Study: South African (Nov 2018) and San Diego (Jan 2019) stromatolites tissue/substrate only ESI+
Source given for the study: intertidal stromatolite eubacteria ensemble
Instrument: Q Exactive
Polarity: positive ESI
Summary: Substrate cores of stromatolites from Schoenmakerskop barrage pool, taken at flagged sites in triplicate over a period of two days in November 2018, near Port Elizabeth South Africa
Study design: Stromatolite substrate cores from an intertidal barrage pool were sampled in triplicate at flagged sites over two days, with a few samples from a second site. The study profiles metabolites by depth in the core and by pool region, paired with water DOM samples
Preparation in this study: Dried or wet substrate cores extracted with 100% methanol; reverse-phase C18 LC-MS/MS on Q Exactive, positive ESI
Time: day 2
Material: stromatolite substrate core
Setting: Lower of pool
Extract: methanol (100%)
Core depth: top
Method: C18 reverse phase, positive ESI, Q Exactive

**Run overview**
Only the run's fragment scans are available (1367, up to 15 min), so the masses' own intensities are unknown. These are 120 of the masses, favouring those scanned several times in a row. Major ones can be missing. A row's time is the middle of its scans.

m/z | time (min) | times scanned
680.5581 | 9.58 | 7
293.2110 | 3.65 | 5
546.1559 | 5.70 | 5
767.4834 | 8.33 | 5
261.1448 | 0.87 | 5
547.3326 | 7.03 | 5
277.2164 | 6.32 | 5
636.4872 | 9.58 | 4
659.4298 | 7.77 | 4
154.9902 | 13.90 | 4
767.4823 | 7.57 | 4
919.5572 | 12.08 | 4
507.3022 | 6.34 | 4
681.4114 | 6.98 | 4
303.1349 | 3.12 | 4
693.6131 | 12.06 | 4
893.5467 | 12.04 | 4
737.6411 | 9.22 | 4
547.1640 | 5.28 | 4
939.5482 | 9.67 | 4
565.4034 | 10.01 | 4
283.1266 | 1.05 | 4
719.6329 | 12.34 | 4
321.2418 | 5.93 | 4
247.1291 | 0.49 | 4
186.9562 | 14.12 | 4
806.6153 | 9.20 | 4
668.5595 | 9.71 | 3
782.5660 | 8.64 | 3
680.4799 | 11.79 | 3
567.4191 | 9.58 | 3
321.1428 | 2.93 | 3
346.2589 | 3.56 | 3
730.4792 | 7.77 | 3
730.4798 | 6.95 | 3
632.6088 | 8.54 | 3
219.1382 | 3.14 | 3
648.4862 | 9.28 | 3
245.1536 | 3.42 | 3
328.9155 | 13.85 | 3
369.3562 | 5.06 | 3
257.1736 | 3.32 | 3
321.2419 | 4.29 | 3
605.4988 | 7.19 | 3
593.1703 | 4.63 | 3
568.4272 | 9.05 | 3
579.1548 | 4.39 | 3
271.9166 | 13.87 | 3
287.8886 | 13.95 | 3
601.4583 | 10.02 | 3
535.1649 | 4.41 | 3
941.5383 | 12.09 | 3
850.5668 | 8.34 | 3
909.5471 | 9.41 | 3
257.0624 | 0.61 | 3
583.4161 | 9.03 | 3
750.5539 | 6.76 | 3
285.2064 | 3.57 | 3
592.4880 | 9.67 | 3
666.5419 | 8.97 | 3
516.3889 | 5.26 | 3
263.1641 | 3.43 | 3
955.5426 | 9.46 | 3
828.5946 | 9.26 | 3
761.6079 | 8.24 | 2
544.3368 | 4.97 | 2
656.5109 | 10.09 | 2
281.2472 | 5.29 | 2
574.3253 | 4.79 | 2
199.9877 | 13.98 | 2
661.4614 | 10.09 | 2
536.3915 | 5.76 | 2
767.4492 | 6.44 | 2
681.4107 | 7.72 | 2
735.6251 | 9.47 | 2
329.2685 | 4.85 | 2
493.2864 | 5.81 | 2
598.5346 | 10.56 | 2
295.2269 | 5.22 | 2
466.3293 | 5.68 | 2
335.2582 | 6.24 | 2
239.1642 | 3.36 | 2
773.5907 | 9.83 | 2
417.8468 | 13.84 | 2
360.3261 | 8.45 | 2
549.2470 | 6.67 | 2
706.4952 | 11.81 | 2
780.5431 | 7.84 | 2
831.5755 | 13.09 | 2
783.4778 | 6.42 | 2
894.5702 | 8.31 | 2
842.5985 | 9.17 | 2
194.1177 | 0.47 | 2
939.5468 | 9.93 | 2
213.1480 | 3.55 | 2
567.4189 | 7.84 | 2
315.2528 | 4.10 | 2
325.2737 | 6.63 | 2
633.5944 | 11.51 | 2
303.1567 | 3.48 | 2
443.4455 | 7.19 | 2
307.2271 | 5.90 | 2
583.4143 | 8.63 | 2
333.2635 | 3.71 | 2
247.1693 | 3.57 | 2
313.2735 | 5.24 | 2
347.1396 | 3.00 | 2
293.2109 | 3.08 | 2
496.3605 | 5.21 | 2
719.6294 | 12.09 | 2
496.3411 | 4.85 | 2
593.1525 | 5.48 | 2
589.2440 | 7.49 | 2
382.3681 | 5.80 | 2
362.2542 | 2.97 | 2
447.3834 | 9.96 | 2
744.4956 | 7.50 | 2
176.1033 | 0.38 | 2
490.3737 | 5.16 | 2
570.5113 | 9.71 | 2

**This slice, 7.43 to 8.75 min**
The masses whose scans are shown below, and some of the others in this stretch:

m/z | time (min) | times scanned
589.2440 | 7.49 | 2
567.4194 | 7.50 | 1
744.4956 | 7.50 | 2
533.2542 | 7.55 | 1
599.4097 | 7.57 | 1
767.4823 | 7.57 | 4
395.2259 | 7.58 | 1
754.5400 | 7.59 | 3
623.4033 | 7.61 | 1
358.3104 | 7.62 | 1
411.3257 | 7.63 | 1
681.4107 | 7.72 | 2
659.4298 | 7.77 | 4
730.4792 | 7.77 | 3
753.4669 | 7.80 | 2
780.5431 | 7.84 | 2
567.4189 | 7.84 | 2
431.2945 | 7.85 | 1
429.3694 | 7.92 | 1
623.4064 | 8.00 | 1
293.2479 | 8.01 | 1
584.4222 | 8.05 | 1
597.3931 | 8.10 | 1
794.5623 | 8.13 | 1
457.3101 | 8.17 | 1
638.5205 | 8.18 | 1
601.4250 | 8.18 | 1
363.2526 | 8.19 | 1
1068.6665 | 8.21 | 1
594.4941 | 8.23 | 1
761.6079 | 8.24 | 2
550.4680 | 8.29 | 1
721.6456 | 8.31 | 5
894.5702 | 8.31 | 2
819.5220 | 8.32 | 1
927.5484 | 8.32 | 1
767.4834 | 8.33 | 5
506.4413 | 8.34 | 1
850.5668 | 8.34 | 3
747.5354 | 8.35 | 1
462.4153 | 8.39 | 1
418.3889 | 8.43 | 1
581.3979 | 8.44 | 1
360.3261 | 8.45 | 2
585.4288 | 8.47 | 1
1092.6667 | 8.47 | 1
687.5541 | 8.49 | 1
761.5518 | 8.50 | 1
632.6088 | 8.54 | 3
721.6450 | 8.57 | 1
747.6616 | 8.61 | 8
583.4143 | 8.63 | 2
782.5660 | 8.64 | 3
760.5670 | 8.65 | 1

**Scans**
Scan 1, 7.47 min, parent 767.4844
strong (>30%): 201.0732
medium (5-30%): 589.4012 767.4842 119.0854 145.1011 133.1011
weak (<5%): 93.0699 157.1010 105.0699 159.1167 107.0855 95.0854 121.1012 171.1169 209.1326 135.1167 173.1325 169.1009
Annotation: Likely formula C47H68O7 ([M+Na]+, ion C47H68NaO7+). Likely class: Prenol lipids.
Annotated peaks:
93.0699 = C7H9+
105.0699 = C8H9+
119.0854 = C9H11+
133.1011 = C10H13+
145.1011 = C11H13+
157.1010 = C12H13+
159.1167 = C12H15+
201.0732 = C7H14NaO5+
589.4012 = C40H54NaO2+
767.4842 = C47H68NaO7+ (precursor)

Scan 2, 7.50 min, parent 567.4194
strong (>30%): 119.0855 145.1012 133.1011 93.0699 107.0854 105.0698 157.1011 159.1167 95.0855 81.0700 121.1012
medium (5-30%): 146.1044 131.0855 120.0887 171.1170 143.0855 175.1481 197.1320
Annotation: Composition C40H55O2+; not identified further. Likely class: Prenol lipids.
Annotated peaks:
81.0700 = C6H9+
93.0699 = C7H9+
95.0855 = C7H11+
105.0698 = C8H9+
107.0854 = C8H11+
119.0855 = C9H11+
121.1012 = C9H13+
131.0855 = C10H11+
133.1011 = C10H13+
143.0855 = C11H11+
145.1012 = C11H13+
157.1011 = C12H13+
159.1167 = C12H15+
171.1170 = C13H15+
175.1481 = C13H19+
197.1320 = C15H17+

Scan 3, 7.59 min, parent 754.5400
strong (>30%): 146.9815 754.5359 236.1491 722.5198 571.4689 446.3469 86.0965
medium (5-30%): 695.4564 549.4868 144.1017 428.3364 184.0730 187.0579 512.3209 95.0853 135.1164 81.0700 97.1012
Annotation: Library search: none. No formula scored well. Fragments with one fitting formula: 144.1017 C7H14NO2+, 135.1164 C10H15+, 97.1012 C7H13+, 95.0853 C7H11+, 86.0965 C5H12N+, 81.0700 C6H9+.

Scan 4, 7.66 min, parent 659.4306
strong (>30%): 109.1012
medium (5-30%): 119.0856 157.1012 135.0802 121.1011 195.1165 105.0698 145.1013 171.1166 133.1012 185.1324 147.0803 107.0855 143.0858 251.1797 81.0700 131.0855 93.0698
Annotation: Fucoxanthin, C42H58O6, [M+H]+, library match (level 2). SMILES CC(=O)OC1CC(C)(C)C(=C=CC(C)=CC=CC(C)=CC=CC=C(C)C=CC=C(C)C(=O)CC23OC2(C)CC(O)CC3(C)C)C(C)(O)C1. Compound class: Lipids and lipid-like molecules > Prenol lipids.
Annotated peaks:
81.0700 = C6H9+
93.0698 = C7H9+
105.0698 = C8H9+
107.0855 = C8H11+
109.1012 = C8H13+
119.0856 = C9H11+
121.1011 = C9H13+
131.0855 = C10H11+
133.1012 = C10H13+
135.0802 = C9H11O+
143.0858 = C11H11+
145.1013 = C11H13+
147.0803 = C10H11O+
157.1012 = C12H13+
171.1166 = C13H15+
185.1324 = C14H17+
195.1165 = C15H15+
251.1797 = C19H23+

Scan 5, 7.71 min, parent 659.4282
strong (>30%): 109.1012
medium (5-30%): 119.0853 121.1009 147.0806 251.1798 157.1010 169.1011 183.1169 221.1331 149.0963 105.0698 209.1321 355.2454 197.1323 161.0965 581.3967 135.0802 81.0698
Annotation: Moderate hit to Fucoxanthin, CC(=O)OC1CC(C)(C)C(=C=CC(C)=CC=CC(C)=CC=CC=C(C)C=CC=C(C)C(=O)CC23OC2(C)CC(O)CC3(C)C)C(C)(O)C1; C42H58O6 as [M+H]+. The formula is firmer than the structure. Compound class: Lipids and lipid-like molecules > Prenol lipids.
Annotated peaks:
81.0698 = C6H9+
105.0698 = C8H9+
109.1012 = C8H13+
119.0853 = C9H11+
121.1009 = C9H13+
135.0802 = C9H11O+
147.0806 = C10H11O+
149.0963 = C10H13O+
157.1010 = C12H13+
161.0965 = C11H13O+
169.1011 = C13H13+
183.1169 = C14H15+
197.1323 = C15H17+
209.1321 = C16H17+
221.1331 = C17H17+
251.1798 = C19H23+

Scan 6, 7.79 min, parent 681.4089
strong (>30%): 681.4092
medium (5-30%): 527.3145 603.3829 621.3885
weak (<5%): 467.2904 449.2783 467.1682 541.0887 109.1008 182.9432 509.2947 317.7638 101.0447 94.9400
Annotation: Appears at about the same time as scan 4, and together they fit one molecule, C42H58O6, as [M+H]+ there and [M+Na]+ here. So this ion is probably C42H58NaO6+.
Annotated peaks:
109.1008 = C8H13+
467.2904 = C31H40NaO2+
621.3885 = C40H54NaO4+ (loss of C2H4O2)
681.4092 = C42H58NaO6+ (precursor)

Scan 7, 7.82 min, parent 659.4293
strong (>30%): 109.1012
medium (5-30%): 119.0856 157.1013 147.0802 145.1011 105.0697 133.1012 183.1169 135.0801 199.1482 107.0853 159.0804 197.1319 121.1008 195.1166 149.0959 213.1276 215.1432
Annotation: [M+H]+, C42H58O6, C1(C)(O)CC(OC(C)=O)CC(C)(C)C1=C=CC(C)=CC=CC(C)=CC=CC=C(C)C=CC=C(C)C(=O)CC12OC1(C)CC(O)CC2(C)C, Fucoxanthin [level 2] Isomers are not excluded. (Lipids and lipid-like molecules > Prenol lipids).
Annotated peaks:
105.0697 = C8H9+
107.0853 = C8H11+
109.1012 = C8H13+
119.0856 = C9H11+
121.1008 = C9H13+
133.1012 = C10H13+
135.0801 = C9H11O+
145.1011 = C11H13+
147.0802 = C10H11O+
149.0959 = C10H13O+
157.1013 = C12H13+
159.0804 = C11H11O+
183.1169 = C14H15+
195.1166 = C15H15+
197.1319 = C15H17+
199.1482 = C15H19+
213.1276 = C15H17O+
215.1432 = C15H19O+

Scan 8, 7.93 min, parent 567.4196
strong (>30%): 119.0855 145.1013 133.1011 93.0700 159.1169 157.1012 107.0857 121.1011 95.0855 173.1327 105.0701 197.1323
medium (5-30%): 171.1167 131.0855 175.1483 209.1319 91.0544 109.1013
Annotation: Composition C40H55O2+; not identified further. Likely class: Prenol lipids.
Annotated peaks:
91.0544 = C7H7+
93.0700 = C7H9+
95.0855 = C7H11+
105.0701 = C8H9+
107.0857 = C8H11+
109.1013 = C8H13+
119.0855 = C9H11+
121.1011 = C9H13+
131.0855 = C10H11+
133.1011 = C10H13+
145.1013 = C11H13+
157.1012 = C12H13+
159.1169 = C12H15+
171.1167 = C13H15+
173.1327 = C13H17+
175.1483 = C13H19+
197.1323 = C15H17+
209.1319 = C16H17+

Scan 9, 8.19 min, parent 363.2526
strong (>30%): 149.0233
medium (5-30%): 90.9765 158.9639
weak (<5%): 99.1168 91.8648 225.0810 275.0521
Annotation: Tentatively Diheptyl phthalate, CCCCCCCOC(=O)c1ccccc1C(=O)OCCCCCCC or a related isomer (C22H34O4, [M+H]+). Likely class: Benzene and substituted derivatives.
Annotated peaks:
149.0233 = C8H5O3+

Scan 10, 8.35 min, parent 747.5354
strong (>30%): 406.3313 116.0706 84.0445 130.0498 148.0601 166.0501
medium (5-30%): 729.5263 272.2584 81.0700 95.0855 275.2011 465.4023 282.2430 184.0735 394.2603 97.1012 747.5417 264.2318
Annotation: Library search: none. Ranked ion formulas (unconfirmed): C39H75N2O11+, score 0.29. Mass differences fit H2O to 729.5263. Fragments with one fitting formula: 130.0498 C5H8NO3+, 116.0706 C5H10NO2+, 97.1012 C7H13+, 95.0855 C7H11+, 84.0445 C4H6NO+, 81.0700 C6H9+.

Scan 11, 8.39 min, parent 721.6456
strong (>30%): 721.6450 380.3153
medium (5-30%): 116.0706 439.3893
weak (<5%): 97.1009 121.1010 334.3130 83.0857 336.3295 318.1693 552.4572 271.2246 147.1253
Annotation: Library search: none. Ranked ion formulas (unconfirmed): C44H85N2O5+, score 0.66. If C44H85N2O5+: assigned product ions: 439.3893 C26H51N2O3+, 380.3153 C23H42NO3+, 121.1010 C9H13+, 116.0706 C5H10NO2+, 97.1009 C7H13+, 83.0857 C6H11+.

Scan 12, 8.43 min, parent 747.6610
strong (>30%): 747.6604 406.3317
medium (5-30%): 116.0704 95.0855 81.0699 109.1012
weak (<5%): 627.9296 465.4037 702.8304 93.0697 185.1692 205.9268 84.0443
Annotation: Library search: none. Ranked ion formulas (unconfirmed): C46H87N2O5+, score 0.47. Fragments with one fitting formula: 116.0704 C5H10NO2+, 109.1012 C8H13+, 95.0855 C7H11+, 93.0697 C7H9+, 81.0699 C6H9+.

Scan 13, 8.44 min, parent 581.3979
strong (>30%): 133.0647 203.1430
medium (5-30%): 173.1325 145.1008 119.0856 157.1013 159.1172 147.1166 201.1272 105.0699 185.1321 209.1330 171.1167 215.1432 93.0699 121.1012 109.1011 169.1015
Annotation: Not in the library, but it fragments like Canthaxanthin (Euglenanone) (CC(C=CC=C(C)C=CC1=C(C)C(=O)CCC1(C)C)=CC=CC=C(C)C=CC=C(C)C=CC1=C(C)C(=O)CCC1(C)C) offset by +15.9949 = +O. 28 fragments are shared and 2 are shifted. Formula C40H52O3, [M+H]+. Reads as an extra oxygen (hydroxylated or oxidized form). The scaffold is a hypothesis.
Annotated peaks:
93.0699 = C7H9+
105.0699 = C8H9+
109.1011 = C8H13+
119.0856 = C9H11+
121.1012 = C9H13+
133.0647 = C9H9O+
145.1008 = C11H13+
147.1166 = C11H15+
157.1013 = C12H13+
159.1172 = C12H15+
169.1015 = C13H13+
171.1167 = C13H15+
173.1325 = C13H17+
185.1321 = C14H17+
201.1272 = C14H17O+
203.1430 = C14H19O+
209.1330 = C16H17+
215.1432 = C15H19O+

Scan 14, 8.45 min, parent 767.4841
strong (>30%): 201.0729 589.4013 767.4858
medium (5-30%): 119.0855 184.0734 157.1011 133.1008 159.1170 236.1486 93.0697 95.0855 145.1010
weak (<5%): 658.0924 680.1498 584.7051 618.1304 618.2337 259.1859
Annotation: Likely formula C47H68O7 ([M+Na]+, ion C47H68NaO7+). Likely class: Prenol lipids.
Annotated peaks:
93.0697 = C7H9+
95.0855 = C7H11+
119.0855 = C9H11+
133.1008 = C10H13+
145.1010 = C11H13+
157.1011 = C12H13+
159.1170 = C12H15+
201.0729 = C7H14NaO5+
589.4013 = C40H54NaO2+
767.4858 = C47H68NaO7+ (precursor)

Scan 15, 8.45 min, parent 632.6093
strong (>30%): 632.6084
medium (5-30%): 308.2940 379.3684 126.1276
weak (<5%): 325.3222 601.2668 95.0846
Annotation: Composition C40H78N3O2+; not identified further.
Annotated peaks:
95.0846 = C7H11+
126.1276 = C8H16N+
308.2940 = C20H38NO+
325.3222 = C20H41N2O+
379.3684 = C24H47N2O+
632.6084 = C40H78N3O2+ (precursor)

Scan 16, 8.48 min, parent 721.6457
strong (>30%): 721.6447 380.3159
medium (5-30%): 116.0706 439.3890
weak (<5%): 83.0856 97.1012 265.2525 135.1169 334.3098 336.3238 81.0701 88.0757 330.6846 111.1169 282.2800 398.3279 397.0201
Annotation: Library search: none. Ranked ion formulas (unconfirmed): C44H85N2O5+, score 0.71. If C44H85N2O5+: fragment formulas: 439.3890 C26H51N2O3+, 380.3159 C23H42NO3+, 334.3098 C22H40NO+, 265.2525 C18H33O+, 135.1169 C10H15+, 116.0706 C5H10NO2+, 97.1012 C7H13+, 83.0856 C6H11+.

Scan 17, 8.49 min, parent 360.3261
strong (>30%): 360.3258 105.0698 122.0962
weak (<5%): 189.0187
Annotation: Likely formula C24H41NO ([M+H]+, ion C24H42NO+).
Annotated peaks:
105.0698 = C8H9+
122.0962 = C8H12N+
360.3258 = C24H42NO+ (precursor)

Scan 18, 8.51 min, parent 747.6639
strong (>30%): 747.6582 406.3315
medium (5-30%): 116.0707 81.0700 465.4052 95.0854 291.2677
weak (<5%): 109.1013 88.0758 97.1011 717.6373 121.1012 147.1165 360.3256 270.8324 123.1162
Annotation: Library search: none. Ranked ion formulas (unconfirmed): C46H87N2O5+, score 0.10. Fragments with one fitting formula: 121.1012 C9H13+, 116.0707 C5H10NO2+, 109.1013 C8H13+, 97.1011 C7H13+, 95.0854 C7H11+, 88.0758 C4H10NO+, 81.0700 C6H9+.

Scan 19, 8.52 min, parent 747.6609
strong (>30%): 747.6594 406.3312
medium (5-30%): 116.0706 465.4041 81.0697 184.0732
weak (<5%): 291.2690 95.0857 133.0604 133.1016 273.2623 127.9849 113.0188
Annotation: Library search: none. Ranked ion formulas (unconfirmed): C46H87N2O5+, score 0.36. Fragments with one fitting formula: 133.1016 C10H13+, 116.0706 C5H10NO2+, 95.0857 C7H11+, 81.0697 C6H9+.

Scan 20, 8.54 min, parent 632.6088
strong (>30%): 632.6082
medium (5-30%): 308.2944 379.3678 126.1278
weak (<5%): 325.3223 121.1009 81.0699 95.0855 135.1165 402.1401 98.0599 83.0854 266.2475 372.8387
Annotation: Composition C40H78N3O2+; not identified further.
Annotated peaks:
81.0699 = C6H9+
95.0855 = C7H11+
121.1009 = C9H13+
126.1278 = C8H16N+
135.1165 = C10H15+
308.2944 = C20H38NO+
325.3223 = C20H41N2O+
379.3678 = C24H47N2O+
632.6082 = C40H78N3O2+ (precursor)

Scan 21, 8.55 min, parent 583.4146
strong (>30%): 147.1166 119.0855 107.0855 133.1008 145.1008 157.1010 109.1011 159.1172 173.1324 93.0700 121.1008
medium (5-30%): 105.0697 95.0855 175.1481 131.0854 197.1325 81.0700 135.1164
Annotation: Level 3: related to the [M+H]+ ion of Astaxanthin, CC(C=CC=C(C)C=CC1C(C)C(=O)C(=O)CC1(C)C)=CC=CC=C(C)C=CC=C(C)C=CC1C(C)C(=O)C(=O)CC1(C)C, with +H2 -O (-13.9793 Da). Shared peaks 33, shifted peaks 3. Formula C40H54O3, [M+H]+. Likely change: a carbonyl reduced to CH2. The link is tentative.
Annotated peaks:
81.0700 = C6H9+
93.0700 = C7H9+
95.0855 = C7H11+
105.0697 = C8H9+
107.0855 = C8H11+
109.1011 = C8H13+
119.0855 = C9H11+
121.1008 = C9H13+
131.0854 = C10H11+
133.1008 = C10H13+
135.1164 = C10H15+
145.1008 = C11H13+
147.1166 = C11H15+
157.1010 = C12H13+
159.1172 = C12H15+
173.1324 = C13H17+
175.1481 = C13H19+
197.1325 = C15H17+

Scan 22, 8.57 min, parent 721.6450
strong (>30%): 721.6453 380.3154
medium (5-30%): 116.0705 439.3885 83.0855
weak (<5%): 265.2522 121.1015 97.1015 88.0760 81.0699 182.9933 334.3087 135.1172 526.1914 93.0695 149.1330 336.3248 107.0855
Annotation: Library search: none. Ranked ion formulas (unconfirmed): C44H85N2O5+, score 0.82. If C44H85N2O5+: assigned product ions: 439.3885 C26H51N2O3+, 380.3154 C23H42NO3+, 265.2522 C18H33O+, 121.1015 C9H13+, 116.0705 C5H10NO2+, 97.1015 C7H13+, 88.0760 C4H10NO+, 83.0855 C6H11+, 81.0699 C6H9+.

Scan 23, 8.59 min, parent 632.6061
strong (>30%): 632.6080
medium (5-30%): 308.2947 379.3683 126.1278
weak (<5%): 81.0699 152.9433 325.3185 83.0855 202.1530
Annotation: Composition C40H78N3O2+; not identified further.
Annotated peaks:
81.0699 = C6H9+
83.0855 = C6H11+
126.1278 = C8H16N+
308.2947 = C20H38NO+
379.3683 = C24H47N2O+
632.6080 = C40H78N3O2+ (precursor)

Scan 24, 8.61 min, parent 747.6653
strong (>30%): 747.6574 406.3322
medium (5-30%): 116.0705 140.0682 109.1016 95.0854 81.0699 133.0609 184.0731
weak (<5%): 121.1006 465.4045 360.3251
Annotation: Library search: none. No formula scored well. Fragments with one fitting formula: 121.1006 C9H13+, 116.0705 C5H10NO2+, 109.1016 C8H13+, 95.0854 C7H11+, 81.0699 C6H9+.

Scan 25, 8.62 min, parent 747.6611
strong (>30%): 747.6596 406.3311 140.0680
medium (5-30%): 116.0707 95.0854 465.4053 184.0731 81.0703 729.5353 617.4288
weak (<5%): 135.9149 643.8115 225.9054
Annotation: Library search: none. No formula scored well. Fragments with one fitting formula: 116.0707 C5H10NO2+, 95.0854 C7H11+, 81.0703 C6H9+.

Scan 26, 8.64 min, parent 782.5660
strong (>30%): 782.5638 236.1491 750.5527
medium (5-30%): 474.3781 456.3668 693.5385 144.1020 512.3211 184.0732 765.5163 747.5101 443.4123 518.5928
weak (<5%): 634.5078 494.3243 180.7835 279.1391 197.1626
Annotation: Tentative composition C42H82NNaO8P+. This ion alone may not settle the call.

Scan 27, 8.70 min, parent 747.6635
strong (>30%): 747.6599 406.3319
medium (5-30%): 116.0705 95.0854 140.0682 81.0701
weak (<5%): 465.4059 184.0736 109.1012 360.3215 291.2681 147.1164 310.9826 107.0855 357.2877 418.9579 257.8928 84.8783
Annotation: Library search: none. No formula scored well. Fragments with one fitting formula: 147.1164 C11H15+, 116.0705 C5H10NO2+, 109.1012 C8H13+, 107.0855 C8H11+, 95.0854 C7H11+, 81.0701 C6H9+.

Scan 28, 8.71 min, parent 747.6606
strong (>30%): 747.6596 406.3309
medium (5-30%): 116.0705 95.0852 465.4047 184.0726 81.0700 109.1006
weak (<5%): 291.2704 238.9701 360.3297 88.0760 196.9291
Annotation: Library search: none. Ranked ion formulas (unconfirmed): C46H87N2O5+, score 0.55. If C46H87N2O5+: assigned ions: 465.4047 C28H53N2O3+, 406.3309 C25H44NO3+, 116.0705 C5H10NO2+, 109.1006 C8H13+, 95.0852 C7H11+, 88.0760 C4H10NO+, 81.0700 C6H9+.

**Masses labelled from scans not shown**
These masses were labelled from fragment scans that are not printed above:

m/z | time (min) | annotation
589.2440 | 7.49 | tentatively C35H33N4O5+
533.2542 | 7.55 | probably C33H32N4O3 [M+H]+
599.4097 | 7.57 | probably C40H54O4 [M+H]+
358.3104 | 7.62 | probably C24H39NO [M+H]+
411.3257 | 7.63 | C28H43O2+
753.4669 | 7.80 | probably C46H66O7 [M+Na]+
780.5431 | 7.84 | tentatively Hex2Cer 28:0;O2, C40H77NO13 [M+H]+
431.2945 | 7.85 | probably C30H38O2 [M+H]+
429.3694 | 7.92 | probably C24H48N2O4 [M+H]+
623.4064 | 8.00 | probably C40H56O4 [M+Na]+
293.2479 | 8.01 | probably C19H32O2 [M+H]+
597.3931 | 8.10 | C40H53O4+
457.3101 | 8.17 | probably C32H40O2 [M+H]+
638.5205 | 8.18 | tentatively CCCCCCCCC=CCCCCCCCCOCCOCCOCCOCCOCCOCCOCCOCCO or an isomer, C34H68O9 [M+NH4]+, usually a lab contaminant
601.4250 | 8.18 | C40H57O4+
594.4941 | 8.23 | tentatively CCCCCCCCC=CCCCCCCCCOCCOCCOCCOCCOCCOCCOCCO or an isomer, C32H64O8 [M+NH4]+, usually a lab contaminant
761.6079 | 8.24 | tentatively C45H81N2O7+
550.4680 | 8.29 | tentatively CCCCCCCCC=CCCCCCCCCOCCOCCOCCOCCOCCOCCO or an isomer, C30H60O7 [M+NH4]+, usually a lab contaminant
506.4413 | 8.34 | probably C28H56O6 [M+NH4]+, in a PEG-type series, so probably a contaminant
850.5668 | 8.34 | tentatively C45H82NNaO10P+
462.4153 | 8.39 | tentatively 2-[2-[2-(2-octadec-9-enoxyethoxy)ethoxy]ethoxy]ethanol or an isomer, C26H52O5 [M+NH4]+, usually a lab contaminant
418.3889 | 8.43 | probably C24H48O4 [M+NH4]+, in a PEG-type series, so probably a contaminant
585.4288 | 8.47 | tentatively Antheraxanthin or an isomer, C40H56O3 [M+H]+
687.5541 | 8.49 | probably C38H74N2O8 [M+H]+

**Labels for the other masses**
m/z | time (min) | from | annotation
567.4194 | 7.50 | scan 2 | C40H55O2+
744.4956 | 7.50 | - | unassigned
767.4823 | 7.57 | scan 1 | probably C47H68O7 [M+Na]+
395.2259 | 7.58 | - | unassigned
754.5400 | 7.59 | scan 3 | unassigned
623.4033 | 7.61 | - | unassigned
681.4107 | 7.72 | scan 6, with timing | probably [M+Na]+ of the molecule that gives 659.4298 (putatively Fucoxanthin)
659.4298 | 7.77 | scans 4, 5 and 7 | putatively Fucoxanthin, C42H58O6 [M+H]+
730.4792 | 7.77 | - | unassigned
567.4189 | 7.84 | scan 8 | C40H55O2+
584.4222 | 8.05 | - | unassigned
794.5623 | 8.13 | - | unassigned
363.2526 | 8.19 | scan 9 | tentatively Diheptyl phthalate or an isomer, C22H34O4 [M+H]+, usually a lab contaminant
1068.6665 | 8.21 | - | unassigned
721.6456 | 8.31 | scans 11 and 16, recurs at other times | unassigned (perhaps background, or a peak's tail)
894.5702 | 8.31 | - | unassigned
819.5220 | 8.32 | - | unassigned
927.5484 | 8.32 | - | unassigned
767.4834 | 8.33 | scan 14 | probably C47H68O7 [M+Na]+
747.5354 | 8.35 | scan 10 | unassigned
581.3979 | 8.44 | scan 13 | probably C40H52O3 [M+H]+
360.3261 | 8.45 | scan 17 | probably C24H41NO [M+H]+
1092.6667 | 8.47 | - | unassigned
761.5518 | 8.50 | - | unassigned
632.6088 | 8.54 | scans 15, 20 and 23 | C40H78N3O2+
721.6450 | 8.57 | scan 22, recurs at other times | unassigned (perhaps background, or a peak's tail)
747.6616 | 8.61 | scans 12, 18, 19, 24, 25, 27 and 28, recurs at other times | unassigned (perhaps background, or a peak's tail)
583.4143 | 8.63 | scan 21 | probably C40H54O3 [M+H]+
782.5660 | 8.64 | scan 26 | tentatively C42H82NNaO8P+
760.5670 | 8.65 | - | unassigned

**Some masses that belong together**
- At 7.77 min, 2 masses probably come from one molecule, putatively Fucoxanthin (C42H58O6): 659.4298 [M+H]+ and 681.4107 [M+Na]+.